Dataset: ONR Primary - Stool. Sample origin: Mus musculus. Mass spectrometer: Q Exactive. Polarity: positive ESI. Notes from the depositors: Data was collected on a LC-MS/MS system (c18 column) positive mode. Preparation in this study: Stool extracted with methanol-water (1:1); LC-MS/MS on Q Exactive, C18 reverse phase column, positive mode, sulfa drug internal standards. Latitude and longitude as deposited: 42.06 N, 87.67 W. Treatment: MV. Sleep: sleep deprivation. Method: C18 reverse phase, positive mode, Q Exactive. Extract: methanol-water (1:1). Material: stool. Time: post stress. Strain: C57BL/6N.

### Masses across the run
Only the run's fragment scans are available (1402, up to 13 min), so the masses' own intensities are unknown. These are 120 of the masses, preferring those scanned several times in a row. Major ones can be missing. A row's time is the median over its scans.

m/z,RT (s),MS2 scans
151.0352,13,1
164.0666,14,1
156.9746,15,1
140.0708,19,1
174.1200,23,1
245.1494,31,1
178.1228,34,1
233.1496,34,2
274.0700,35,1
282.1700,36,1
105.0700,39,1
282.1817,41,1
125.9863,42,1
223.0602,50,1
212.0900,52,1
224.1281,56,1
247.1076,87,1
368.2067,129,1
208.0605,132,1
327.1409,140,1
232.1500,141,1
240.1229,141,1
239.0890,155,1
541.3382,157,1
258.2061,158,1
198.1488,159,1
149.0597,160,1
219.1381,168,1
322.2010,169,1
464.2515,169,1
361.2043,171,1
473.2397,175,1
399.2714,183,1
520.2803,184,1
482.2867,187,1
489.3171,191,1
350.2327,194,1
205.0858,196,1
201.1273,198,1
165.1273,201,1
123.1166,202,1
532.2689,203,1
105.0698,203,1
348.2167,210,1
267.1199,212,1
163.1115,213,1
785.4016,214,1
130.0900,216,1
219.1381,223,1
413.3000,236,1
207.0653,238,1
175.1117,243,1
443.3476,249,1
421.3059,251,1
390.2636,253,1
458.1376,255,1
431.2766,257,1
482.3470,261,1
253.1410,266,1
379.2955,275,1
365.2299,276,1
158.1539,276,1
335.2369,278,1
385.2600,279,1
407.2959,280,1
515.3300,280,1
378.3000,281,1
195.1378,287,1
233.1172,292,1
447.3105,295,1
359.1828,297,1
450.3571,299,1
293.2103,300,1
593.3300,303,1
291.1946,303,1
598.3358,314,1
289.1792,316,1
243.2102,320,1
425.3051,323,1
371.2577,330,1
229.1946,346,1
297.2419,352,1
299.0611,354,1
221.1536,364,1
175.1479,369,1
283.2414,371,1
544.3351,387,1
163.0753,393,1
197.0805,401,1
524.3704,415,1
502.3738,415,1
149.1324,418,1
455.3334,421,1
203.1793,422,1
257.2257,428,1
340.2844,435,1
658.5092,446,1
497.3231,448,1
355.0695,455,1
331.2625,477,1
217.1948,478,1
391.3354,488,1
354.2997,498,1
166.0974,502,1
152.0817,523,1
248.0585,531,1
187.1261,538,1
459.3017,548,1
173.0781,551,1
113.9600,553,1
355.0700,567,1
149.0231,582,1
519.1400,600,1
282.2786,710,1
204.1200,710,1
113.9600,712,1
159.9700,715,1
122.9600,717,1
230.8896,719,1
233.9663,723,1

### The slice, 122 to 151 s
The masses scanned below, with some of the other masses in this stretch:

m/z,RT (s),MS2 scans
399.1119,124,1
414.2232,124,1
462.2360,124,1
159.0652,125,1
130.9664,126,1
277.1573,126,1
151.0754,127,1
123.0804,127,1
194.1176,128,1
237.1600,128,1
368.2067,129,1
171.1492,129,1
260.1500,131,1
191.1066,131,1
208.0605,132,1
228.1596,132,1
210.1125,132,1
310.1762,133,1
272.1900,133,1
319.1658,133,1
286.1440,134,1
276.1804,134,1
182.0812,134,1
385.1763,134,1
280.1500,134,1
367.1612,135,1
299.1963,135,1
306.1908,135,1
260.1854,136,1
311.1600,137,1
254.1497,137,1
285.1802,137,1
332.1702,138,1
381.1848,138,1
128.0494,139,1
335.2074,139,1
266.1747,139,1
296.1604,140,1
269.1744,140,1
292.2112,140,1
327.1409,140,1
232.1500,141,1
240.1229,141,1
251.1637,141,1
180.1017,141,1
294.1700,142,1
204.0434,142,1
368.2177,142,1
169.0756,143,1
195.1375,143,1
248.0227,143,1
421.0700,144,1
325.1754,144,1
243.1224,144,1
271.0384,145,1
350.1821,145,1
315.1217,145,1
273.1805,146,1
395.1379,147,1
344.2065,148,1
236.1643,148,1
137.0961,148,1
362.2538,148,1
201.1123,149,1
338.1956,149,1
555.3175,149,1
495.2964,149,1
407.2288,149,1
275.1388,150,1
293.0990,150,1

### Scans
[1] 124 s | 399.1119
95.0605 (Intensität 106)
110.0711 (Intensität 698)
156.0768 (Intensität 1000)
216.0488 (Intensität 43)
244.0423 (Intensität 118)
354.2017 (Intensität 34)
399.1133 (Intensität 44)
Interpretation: Fragments with one fitting formula: 156.0768 C6H10N3O2+, 110.0711 C5H8N3+, 95.0605 C5H7N2+. Often a marker: 110.0711 (histidine immonium); isomers are possible.

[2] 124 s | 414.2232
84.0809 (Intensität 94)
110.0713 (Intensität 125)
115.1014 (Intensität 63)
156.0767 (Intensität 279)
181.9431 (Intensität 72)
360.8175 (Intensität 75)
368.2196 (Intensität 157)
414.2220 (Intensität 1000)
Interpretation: C19H32N3O7+; most likely C19H31N3O7 as [M+H]+. No structure assigned.
Peak formulas, by exact mass:
84.0809 = C5H10N+
110.0713 = C5H8N3+
156.0767 = C6H10N3O2+
414.2220 = precursor

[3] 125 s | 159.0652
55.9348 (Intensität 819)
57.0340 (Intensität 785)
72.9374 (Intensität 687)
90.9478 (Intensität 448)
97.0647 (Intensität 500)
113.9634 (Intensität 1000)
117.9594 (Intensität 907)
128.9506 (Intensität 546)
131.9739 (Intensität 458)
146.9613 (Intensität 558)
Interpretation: Ion formula probably C7H11O4+. This scan alone may not settle the call. Some main peaks are unassigned, so the spectrum may be mixed.

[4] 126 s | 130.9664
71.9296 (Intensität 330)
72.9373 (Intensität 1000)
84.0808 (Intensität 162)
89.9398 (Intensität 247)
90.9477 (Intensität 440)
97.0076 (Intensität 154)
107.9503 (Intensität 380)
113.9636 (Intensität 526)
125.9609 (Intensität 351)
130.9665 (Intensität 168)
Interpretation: Likely inorganic or metal-containing ion.

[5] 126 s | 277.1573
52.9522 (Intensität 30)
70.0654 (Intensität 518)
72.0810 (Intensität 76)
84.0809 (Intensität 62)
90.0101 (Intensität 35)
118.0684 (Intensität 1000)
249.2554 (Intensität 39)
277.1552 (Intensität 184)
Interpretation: C12H25N2O3S+; most likely C12H24N2O3S as [M+H]+. No structure assigned. Class: Carboxylic acids and derivatives.
Peak formulas, by exact mass:
70.0654 = C4H8N+
72.0810 = C4H10N+
84.0809 = C5H10N+
118.0684 = C5H12NS+
277.1552 = precursor

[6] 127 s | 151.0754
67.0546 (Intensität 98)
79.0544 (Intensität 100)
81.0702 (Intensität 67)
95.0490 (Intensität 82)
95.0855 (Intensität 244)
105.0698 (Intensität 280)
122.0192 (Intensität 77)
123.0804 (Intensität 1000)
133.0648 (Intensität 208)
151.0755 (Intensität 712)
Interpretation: Composition C9H11O2+; not identified further.
Possible structures for C9H12O3 [M+H-H2O]+ (probability):
4-(cyclopenten-1-yl)-4-oxobutanoic acid, O=C(O)CCC(=O)C1=CCCC1: 12%
3-(4-oxocyclohex-2-en-1-yl)propanoic acid, O=C(O)CCC1C=CC(=O)CC1: 8%
not listed: 80%
Peak formulas, by exact mass:
67.0546 = C5H7+ (loss of C4H4O2)
79.0544 = C6H7+ (loss of C3H4O2)
81.0702 = C6H9+ (loss of C3H2O2)
95.0490 = C6H7O+ (loss of C3H4O)
95.0855 = C7H11+ (loss of C2O2)
105.0698 = C8H9+ (loss of CH2O2)
123.0804 = C8H11O+ (loss of CO)
133.0648 = C9H9O+ (loss of H2O)
151.0755 = precursor

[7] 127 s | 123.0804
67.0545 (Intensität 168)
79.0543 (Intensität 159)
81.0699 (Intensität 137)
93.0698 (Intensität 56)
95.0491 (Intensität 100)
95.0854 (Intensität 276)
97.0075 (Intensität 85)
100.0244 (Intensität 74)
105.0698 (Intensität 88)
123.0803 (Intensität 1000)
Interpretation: Composition C8H11O+; not identified further.
Peak formulas, by exact mass:
67.0545 = C5H7+ (loss of C3H4O)
79.0543 = C6H7+ (loss of C2H4O)
81.0699 = C6H9+ (loss of C2H2O)
93.0698 = C7H9+ (loss of CH2O)
95.0491 = C6H7O+ (loss of C2H4)
95.0854 = C7H11+ (loss of CO)
105.0698 = C8H9+ (loss of H2O)
123.0803 = precursor

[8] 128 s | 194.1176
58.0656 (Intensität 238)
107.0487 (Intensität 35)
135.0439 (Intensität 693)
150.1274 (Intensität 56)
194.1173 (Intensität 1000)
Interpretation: [M]+ of C11H16NO2; a weak lead is (4-carboxyphenyl)methyl-trimethylazanium, C[N+](C)(C)Cc1ccc(C(=O)O)cc1 or something close to it.
Possible structures for C11H16NO2 [M]+ (probability):
(4-carboxyphenyl)methyl-trimethylazanium, C[N+](C)(C)Cc1ccc(C(=O)O)cc1: 50%
(3-carboxyphenyl)methyl-trimethylazanium, C[N+](C)(C)Cc1cccc(C(=O)O)c1: 6%
not listed: 44%
Peak formulas, by exact mass:
58.0656 = C3H8N+
107.0487 = C7H7O+ (loss of C4H9NO)
135.0439 = C8H7O2+ (loss of C3H9N)
150.1274 = C10H16N+ (loss of CO2)
194.1173 = precursor

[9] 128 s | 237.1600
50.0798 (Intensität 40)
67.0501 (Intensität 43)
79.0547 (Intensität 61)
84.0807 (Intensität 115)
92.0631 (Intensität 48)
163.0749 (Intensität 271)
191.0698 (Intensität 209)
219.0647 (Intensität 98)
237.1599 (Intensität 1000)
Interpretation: Ion formula probably C13H21N2O2+. This scan alone may not settle the call.
Peak formulas, by exact mass:
79.0547 = C6H7+
84.0807 = C5H10N+
163.0749 = C10H11O2+ (loss of C3H10N2)
237.1599 = precursor

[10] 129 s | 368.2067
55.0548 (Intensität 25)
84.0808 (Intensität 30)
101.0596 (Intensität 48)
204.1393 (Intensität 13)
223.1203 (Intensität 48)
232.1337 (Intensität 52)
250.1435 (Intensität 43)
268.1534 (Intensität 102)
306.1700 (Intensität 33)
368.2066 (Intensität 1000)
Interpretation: Ranked ion formulas (unconfirmed): C19H30NO6+ 0.81. Assuming C19H30NO6+: assigned ions: 306.1700 C17H24NO4+, 268.1534 C14H22NO4+, 250.1435 C14H20NO3+, 232.1337 C14H18NO2+, 101.0596 C5H9O2+, 84.0808 C5H10N+, 55.0548 C4H7+.

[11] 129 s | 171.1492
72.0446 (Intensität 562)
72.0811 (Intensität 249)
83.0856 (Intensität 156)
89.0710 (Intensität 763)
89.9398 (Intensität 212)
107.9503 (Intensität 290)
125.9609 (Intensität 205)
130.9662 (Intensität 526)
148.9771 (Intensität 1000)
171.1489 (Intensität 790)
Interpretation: Ion formula probably C9H19N2O+.

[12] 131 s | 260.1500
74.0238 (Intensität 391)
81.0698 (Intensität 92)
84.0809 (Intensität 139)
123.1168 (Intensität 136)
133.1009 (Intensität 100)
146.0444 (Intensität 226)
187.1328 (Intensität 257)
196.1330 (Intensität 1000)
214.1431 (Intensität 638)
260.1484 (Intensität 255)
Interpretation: C12H22NO5+; most likely C12H21NO5 as [M+H]+. No structure assigned.
Peak formulas, by exact mass:
74.0238 = C2H4NO2+
81.0698 = C6H9+
84.0809 = C5H10N+
123.1168 = C9H15+
133.1009 = C10H13+
146.0444 = C5H8NO4+
187.1328 = C10H19O3+ (loss of C2H3NO2)
196.1330 = C11H18NO2+ (loss of CH2O2 + H2O)
214.1431 = C11H20NO3+ (loss of CH2O2)
260.1484 = precursor

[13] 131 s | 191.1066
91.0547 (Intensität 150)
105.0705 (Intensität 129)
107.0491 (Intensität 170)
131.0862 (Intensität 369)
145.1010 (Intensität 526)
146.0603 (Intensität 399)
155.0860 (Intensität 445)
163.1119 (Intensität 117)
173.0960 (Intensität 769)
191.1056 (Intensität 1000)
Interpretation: Neutral losses: H2O to 173.0960, 2 H2O to 155.0860, CH2O2 to 145.1010, C2H4O2 to 131.0862. Fragments with one fitting formula: 163.1119 C11H15O+, 145.1010 C11H13+, 107.0491 C7H7O+, 105.0705 C8H9+, 91.0547 C7H7+. Often a marker: 91.0547 (benzyl or tropylium); isomers are possible.

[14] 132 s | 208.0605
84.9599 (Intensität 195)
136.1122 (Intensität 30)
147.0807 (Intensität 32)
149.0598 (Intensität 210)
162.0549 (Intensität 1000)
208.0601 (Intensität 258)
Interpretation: C10H10NO4+; most likely C10H9NO4 as [M+H]+. No structure assigned.
Peak formulas, by exact mass:
149.0598 = C9H9O2+ (loss of CHNO2)
162.0549 = C9H8NO2+ (loss of CH2O2)
208.0601 = precursor

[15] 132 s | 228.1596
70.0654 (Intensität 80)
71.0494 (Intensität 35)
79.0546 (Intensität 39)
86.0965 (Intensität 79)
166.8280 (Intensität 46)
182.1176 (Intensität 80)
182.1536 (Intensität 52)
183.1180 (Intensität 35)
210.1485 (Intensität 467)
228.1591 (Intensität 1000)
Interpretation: Composition C12H22NO3+; not identified further.
Peak formulas, by exact mass:
70.0654 = C4H8N+
71.0494 = C4H7O+
79.0546 = C6H7+
86.0965 = C5H12N+
182.1176 = C10H16NO2+ (loss of C2H6O)
182.1536 = C11H20NO+ (loss of CH2O2)
210.1485 = C12H20NO2+ (loss of H2O)
228.1591 = precursor

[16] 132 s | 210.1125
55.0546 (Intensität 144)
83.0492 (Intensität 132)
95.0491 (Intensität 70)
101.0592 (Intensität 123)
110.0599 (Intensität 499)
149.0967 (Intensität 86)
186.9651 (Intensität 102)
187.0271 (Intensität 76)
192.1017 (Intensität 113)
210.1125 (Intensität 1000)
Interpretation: C11H16NO3+; most likely C11H15NO3 as [M+H]+. No structure assigned.
Peak formulas, by exact mass:
55.0546 = C4H7+
83.0492 = C5H7O+
95.0491 = C6H7O+
101.0592 = C5H9O2+
110.0599 = C6H8NO+
149.0967 = C10H13O+ (loss of CH3NO2)
192.1017 = C11H14NO2+ (loss of H2O)
210.1125 = precursor

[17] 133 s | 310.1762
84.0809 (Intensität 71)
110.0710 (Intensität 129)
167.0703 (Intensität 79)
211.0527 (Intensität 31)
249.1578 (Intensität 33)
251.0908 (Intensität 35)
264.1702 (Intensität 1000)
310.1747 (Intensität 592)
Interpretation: C15H24N3O4+; most likely C15H23N3O4 as [M+H]+. No structure assigned.
Possible structures for C15H23N3O4 [M+H]+ (probability):
CC(=O)CCCCCCC(=O)NC(Cc1cnc[nH]1)C(=O)O (in silico): 7%
CCCCCCCC(=O)C(=O)NC(Cc1cnc[nH]1)C(=O)O (in silico): 5%
O=CCCCCCCCC(=O)NC(Cc1cnc[nH]1)C(=O)O (in silico): 5%
not listed: 83%
Peak formulas, by exact mass:
84.0809 = C5H10N+
110.0710 = C5H8N3+
167.0703 = C9H11O3+
264.1702 = C14H22N3O2+ (loss of CH2O2)
310.1747 = precursor

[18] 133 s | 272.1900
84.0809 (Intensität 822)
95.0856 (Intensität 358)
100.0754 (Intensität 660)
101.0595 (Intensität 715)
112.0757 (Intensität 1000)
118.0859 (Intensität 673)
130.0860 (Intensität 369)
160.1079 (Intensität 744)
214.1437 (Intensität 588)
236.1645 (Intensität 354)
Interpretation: Fragments with one fitting formula: 95.0856 C7H11+, 84.0809 C5H10N+. Often a marker: 84.0809 (lysine or pipecolate immonium); isomers are possible.

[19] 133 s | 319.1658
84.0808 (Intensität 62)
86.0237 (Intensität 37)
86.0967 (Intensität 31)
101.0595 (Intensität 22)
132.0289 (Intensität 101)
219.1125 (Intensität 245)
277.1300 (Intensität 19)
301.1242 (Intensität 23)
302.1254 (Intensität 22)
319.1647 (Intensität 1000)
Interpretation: Ion formula probably C17H23N2O4+.
Peak formulas, by exact mass:
84.0808 = C5H10N+
86.0237 = C3H4NO2+
86.0967 = C5H12N+
101.0595 = C5H9O2+
132.0289 = C4H6NO4+
219.1125 = C12H15N2O2+
319.1647 = precursor

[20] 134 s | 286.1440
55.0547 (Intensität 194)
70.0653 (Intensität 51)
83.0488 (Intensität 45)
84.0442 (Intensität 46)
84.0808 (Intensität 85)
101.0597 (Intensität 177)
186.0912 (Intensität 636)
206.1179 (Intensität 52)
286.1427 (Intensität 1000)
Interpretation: Composition C17H20NO3+; not identified further.
Peak formulas, by exact mass:
55.0547 = C4H7+
70.0653 = C4H8N+
83.0488 = C5H7O+
84.0442 = C4H6NO+
84.0808 = C5H10N+
101.0597 = C5H9O2+
186.0912 = C12H12NO+
206.1179 = C12H16NO2+ (loss of C5H4O)
286.1427 = precursor

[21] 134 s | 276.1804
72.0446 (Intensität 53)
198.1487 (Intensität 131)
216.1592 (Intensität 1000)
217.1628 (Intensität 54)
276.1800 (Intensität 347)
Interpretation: C13H26NO5+; most likely C13H25NO5 as [M+H]+. No structure assigned.
Peak formulas, by exact mass:
72.0446 = C3H6NO+
198.1487 = C11H20NO2+ (loss of C2H6O3)
216.1592 = C11H22NO3+ (loss of C2H4O2)
276.1800 = precursor

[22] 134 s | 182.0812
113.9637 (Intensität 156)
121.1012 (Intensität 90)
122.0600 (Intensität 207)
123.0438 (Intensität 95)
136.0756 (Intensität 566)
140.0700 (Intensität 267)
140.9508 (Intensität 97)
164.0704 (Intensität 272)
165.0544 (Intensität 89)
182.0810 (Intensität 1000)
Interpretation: C9H12NO3+; most likely C9H11NO3 as [M+H]+. No structure assigned.
Peak formulas, by exact mass:
122.0600 = C7H8NO+ (loss of C2H4O2)
123.0438 = C7H7O2+ (loss of C2H5NO)
136.0756 = C8H10NO+ (loss of CH2O2)
140.0700 = C7H10NO2+ (loss of C2H2O)
164.0704 = C9H10NO2+ (loss of H2O)
165.0544 = C9H9O3+ (loss of NH3)
182.0810 = precursor

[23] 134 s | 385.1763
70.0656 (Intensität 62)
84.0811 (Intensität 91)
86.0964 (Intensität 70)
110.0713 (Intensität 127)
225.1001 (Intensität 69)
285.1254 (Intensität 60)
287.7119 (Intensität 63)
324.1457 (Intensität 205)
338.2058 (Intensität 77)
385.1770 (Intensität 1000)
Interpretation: Ion formula probably C21H25N2O5+. This scan alone may not settle the call.
Peak formulas, by exact mass:
70.0656 = C4H8N+
84.0811 = C5H10N+
86.0964 = C5H12N+
225.1001 = C11H15NO4+•
324.1457 = C19H20N2O3+•
385.1770 = precursor

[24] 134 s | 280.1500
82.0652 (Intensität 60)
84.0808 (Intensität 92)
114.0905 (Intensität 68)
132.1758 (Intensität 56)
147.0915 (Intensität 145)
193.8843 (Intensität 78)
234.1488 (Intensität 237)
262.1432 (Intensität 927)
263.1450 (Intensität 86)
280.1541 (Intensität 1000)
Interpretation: Fragments with one fitting formula: 84.0808 C5H10N+, 82.0652 C5H8N+.

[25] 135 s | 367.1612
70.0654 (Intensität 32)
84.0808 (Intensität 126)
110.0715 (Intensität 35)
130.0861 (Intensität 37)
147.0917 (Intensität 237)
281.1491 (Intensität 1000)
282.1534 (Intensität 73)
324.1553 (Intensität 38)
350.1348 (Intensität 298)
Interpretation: Ion formula probably C16H23N4O6+. This scan alone may not settle the call.
Peak formulas, by exact mass:
84.0808 = C5H10N+
147.0917 = C9H11N2+
281.1491 = C14H21N2O4+ (loss of C2H2N2O2)
350.1348 = C16H20N3O6+ (loss of NH3)

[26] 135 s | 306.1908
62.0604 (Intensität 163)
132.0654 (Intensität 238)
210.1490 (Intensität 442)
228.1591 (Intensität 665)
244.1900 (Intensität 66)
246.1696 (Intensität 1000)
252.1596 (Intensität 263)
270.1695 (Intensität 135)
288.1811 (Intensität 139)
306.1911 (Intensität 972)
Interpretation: C14H28NO6+; most likely C14H27NO6 as [M+H]+. No structure assigned.
Peak formulas, by exact mass:
62.0604 = C2H8NO+
132.0654 = C5H10NO3+
210.1490 = C12H20NO2+
228.1591 = C12H22NO3+ (loss of C2H6O3)
244.1900 = C13H26NO3+ (loss of CH2O3)
246.1696 = C12H24NO4+ (loss of C2H4O2)
252.1596 = C14H22NO3+ (loss of 3 H2O)
270.1695 = C14H24NO4+ (loss of 2 H2O)
288.1811 = C14H26NO5+ (loss of H2O)
306.1911 = precursor

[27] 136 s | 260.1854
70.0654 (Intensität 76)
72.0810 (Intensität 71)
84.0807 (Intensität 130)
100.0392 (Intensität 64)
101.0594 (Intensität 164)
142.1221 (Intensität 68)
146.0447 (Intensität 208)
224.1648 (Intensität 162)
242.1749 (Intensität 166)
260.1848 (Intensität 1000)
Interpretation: Composition C13H26NO4+; not identified further.
Peak formulas, by exact mass:
70.0654 = C4H8N+
72.0810 = C4H10N+
84.0807 = C5H10N+
100.0392 = C4H6NO2+
101.0594 = C5H9O2+
142.1221 = C8H16NO+
146.0447 = C5H8NO4+
224.1648 = C13H22NO2+ (loss of 2 H2O)
242.1749 = C13H24NO3+ (loss of H2O)
260.1848 = precursor

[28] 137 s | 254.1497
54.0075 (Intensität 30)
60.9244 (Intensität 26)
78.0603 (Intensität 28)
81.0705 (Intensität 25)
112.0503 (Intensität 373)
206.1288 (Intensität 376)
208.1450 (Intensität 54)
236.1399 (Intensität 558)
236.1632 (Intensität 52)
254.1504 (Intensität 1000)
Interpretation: C12H20N3O3+; most likely C12H19N3O3 as [M+H]+. No structure assigned.
Peak formulas, by exact mass:
81.0705 = C6H9+
112.0503 = C4H6N3O+
206.1288 = C11H16N3O+ (loss of CH4O2)
208.1450 = C11H18N3O+ (loss of CH2O2)
236.1399 = C12H18N3O2+ (loss of H2O)
254.1504 = precursor

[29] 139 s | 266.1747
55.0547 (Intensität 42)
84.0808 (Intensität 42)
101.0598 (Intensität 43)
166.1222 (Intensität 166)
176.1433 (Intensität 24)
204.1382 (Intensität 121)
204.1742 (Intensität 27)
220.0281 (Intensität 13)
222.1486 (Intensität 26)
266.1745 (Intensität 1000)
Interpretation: Composition C15H24NO3+; not identified further.
Peak formulas, by exact mass:
55.0547 = C4H7+
84.0808 = C5H10N+
101.0598 = C5H9O2+
166.1222 = C10H16NO+
176.1433 = C12H18N+ (loss of C3H6O3)
204.1382 = C13H18NO+ (loss of C2H6O2)
204.1742 = C14H22N+ (loss of CH2O3)
222.1486 = C13H20NO2+ (loss of C2H4O)
266.1745 = precursor

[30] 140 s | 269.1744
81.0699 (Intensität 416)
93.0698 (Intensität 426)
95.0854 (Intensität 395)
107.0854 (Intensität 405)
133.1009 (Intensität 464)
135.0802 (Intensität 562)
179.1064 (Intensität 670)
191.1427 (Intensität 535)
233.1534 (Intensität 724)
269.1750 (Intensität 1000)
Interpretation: C15H25O4+; most likely C15H24O4 as [M+H]+. No structure assigned.
Possible structures for C15H24O4 [M+H]+ (probability):
Deoxydihydro-artemisinin, CC1CCC2C(C)C(O)OC3OC4(C)CCC1C32O4: 8%
CC1CCC2C(C)COC3OC4(C)CCC1C32OO4: 3%
not listed: 89%
Peak formulas, by exact mass:
81.0699 = C6H9+
93.0698 = C7H9+
95.0854 = C7H11+
107.0854 = C8H11+
133.1009 = C10H13+
135.0802 = C9H11O+
179.1064 = C11H15O2+ (loss of C4H10O2)
191.1427 = C13H19O+ (loss of C2H6O3)
233.1534 = C15H21O2+ (loss of 2 H2O)
269.1750 = precursor

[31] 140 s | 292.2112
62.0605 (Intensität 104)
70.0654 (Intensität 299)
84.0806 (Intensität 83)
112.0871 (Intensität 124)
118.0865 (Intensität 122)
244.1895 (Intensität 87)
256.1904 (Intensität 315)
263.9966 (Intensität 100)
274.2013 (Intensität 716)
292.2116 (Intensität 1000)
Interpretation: C14H30NO5+; most likely C14H29NO5 as [M+H]+. No structure assigned.
Peak formulas, by exact mass:
62.0605 = C2H8NO+
70.0654 = C4H8N+
84.0806 = C5H10N+
118.0865 = C5H12NO2+
244.1895 = C13H26NO3+ (loss of CH4O2)
256.1904 = C14H26NO3+ (loss of 2 H2O)
274.2013 = C14H28NO4+ (loss of H2O)
292.2116 = precursor

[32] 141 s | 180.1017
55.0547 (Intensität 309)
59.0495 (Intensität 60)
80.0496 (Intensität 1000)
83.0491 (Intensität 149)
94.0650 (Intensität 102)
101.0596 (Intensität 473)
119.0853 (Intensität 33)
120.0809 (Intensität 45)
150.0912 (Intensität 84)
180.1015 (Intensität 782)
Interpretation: Composition C10H14NO2+; not identified further.
Possible structures for C10H14NO2 [M]+ (probability):
carboxybutylpyridinium, O=C(O)CCCC[n+]1ccccc1: 29%
not listed: 71%
Peak formulas, by exact mass:
55.0547 = C4H7+
59.0495 = C3H7O+
80.0496 = C5H6N+
83.0491 = C5H7O+ (loss of C5H7NO)
94.0650 = C6H8N+ (loss of C4H6O2)
101.0596 = C5H9O2+ (loss of C5H5N)
120.0809 = C8H10N+ (loss of C2H4O2)
150.0912 = C9H12NO+ (loss of CH2O)
180.1015 = precursor

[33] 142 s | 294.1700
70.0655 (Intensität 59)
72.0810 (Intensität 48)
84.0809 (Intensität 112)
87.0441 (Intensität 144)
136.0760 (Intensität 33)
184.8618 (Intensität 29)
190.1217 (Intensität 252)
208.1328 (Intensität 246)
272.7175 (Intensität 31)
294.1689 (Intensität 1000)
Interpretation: Composition C16H24NO4+; not identified further.
Peak formulas, by exact mass:
70.0655 = C4H8N+
72.0810 = C4H10N+
84.0809 = C5H10N+
87.0441 = C4H7O2+
136.0760 = C8H10NO+
190.1217 = C12H16NO+
208.1328 = C12H18NO2+ (loss of C4H6O2)
294.1689 = precursor

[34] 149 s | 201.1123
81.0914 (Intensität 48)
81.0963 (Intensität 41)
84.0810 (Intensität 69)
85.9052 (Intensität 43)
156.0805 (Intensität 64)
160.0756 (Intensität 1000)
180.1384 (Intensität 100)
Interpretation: Fragments with one fitting formula: 156.0805 C11H10N+, 84.0810 C5H10N+.

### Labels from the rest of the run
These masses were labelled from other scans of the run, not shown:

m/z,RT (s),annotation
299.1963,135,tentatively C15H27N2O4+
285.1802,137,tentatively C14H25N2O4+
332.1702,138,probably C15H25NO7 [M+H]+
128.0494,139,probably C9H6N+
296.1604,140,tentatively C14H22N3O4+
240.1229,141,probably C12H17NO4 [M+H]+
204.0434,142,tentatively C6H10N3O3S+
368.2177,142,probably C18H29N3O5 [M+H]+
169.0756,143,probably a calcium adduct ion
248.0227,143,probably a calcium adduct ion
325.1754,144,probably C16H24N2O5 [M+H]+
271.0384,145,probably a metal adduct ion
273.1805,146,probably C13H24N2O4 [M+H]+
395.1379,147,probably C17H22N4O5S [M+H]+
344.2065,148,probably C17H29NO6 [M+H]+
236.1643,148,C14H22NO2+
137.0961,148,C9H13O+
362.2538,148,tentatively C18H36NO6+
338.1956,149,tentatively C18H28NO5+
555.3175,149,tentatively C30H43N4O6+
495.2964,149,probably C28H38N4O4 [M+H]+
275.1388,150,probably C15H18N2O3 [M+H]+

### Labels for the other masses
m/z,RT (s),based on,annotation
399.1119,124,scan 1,unknown
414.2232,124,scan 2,probably C19H31N3O7 [M+H]+
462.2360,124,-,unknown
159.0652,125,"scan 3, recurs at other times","tentatively C7H11O4+ (the spectrum may be mixed) (perhaps background, or a peak's tail)"
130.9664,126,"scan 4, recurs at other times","probably an inorganic or metal-containing ion (perhaps background, or a peak's tail)"
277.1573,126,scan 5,probably C12H24N2O3S [M+H]+
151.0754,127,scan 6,C9H11O2+
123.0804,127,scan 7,C8H11O+
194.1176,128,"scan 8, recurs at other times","tentatively (4-carboxyphenyl)methyl-trimethylazanium or an isomer, C11H16NO2 [M]+, usually a lab contaminant (perhaps background, or a peak's tail)"
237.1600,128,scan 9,tentatively C13H21N2O2+
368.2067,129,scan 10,unknown
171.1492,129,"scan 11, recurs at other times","tentatively C9H19N2O+ (perhaps background, or a peak's tail)"
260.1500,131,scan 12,probably C12H21NO5 [M+H]+
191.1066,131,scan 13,unknown
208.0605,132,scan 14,probably C10H9NO4 [M+H]+
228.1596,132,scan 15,C12H22NO3+
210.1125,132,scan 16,probably C11H15NO3 [M+H]+
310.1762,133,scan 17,probably C15H23N3O4 [M+H]+
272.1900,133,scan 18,unknown
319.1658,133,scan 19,tentatively C17H23N2O4+
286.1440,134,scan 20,C17H20NO3+
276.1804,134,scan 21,probably C13H25NO5 [M+H]+
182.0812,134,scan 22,probably C9H11NO3 [M+H]+
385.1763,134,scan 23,tentatively C21H25N2O5+
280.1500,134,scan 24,unknown
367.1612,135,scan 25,tentatively C16H23N4O6+
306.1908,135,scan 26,probably C14H27NO6 [M+H]+
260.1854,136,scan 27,C13H26NO4+
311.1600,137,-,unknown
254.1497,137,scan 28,probably C12H19N3O3 [M+H]+
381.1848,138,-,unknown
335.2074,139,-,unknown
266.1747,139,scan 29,C15H24NO3+
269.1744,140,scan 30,probably C15H24O4 [M+H]+
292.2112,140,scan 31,probably C14H29NO5 [M+H]+
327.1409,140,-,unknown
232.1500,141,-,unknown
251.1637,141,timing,probably [M+H-H2O]+ of the molecule that gives 269.1744 (C15H24O4)
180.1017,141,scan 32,C10H14NO2+
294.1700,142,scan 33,C16H24NO4+
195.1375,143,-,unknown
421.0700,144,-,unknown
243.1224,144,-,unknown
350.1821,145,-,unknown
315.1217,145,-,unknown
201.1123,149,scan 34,unknown
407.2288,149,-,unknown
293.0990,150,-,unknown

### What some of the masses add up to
- At 140 s, 2 masses probably come from one molecule, C15H24O4: 269.1744 [M+H]+ and 251.1637 [M+H-H2O]+.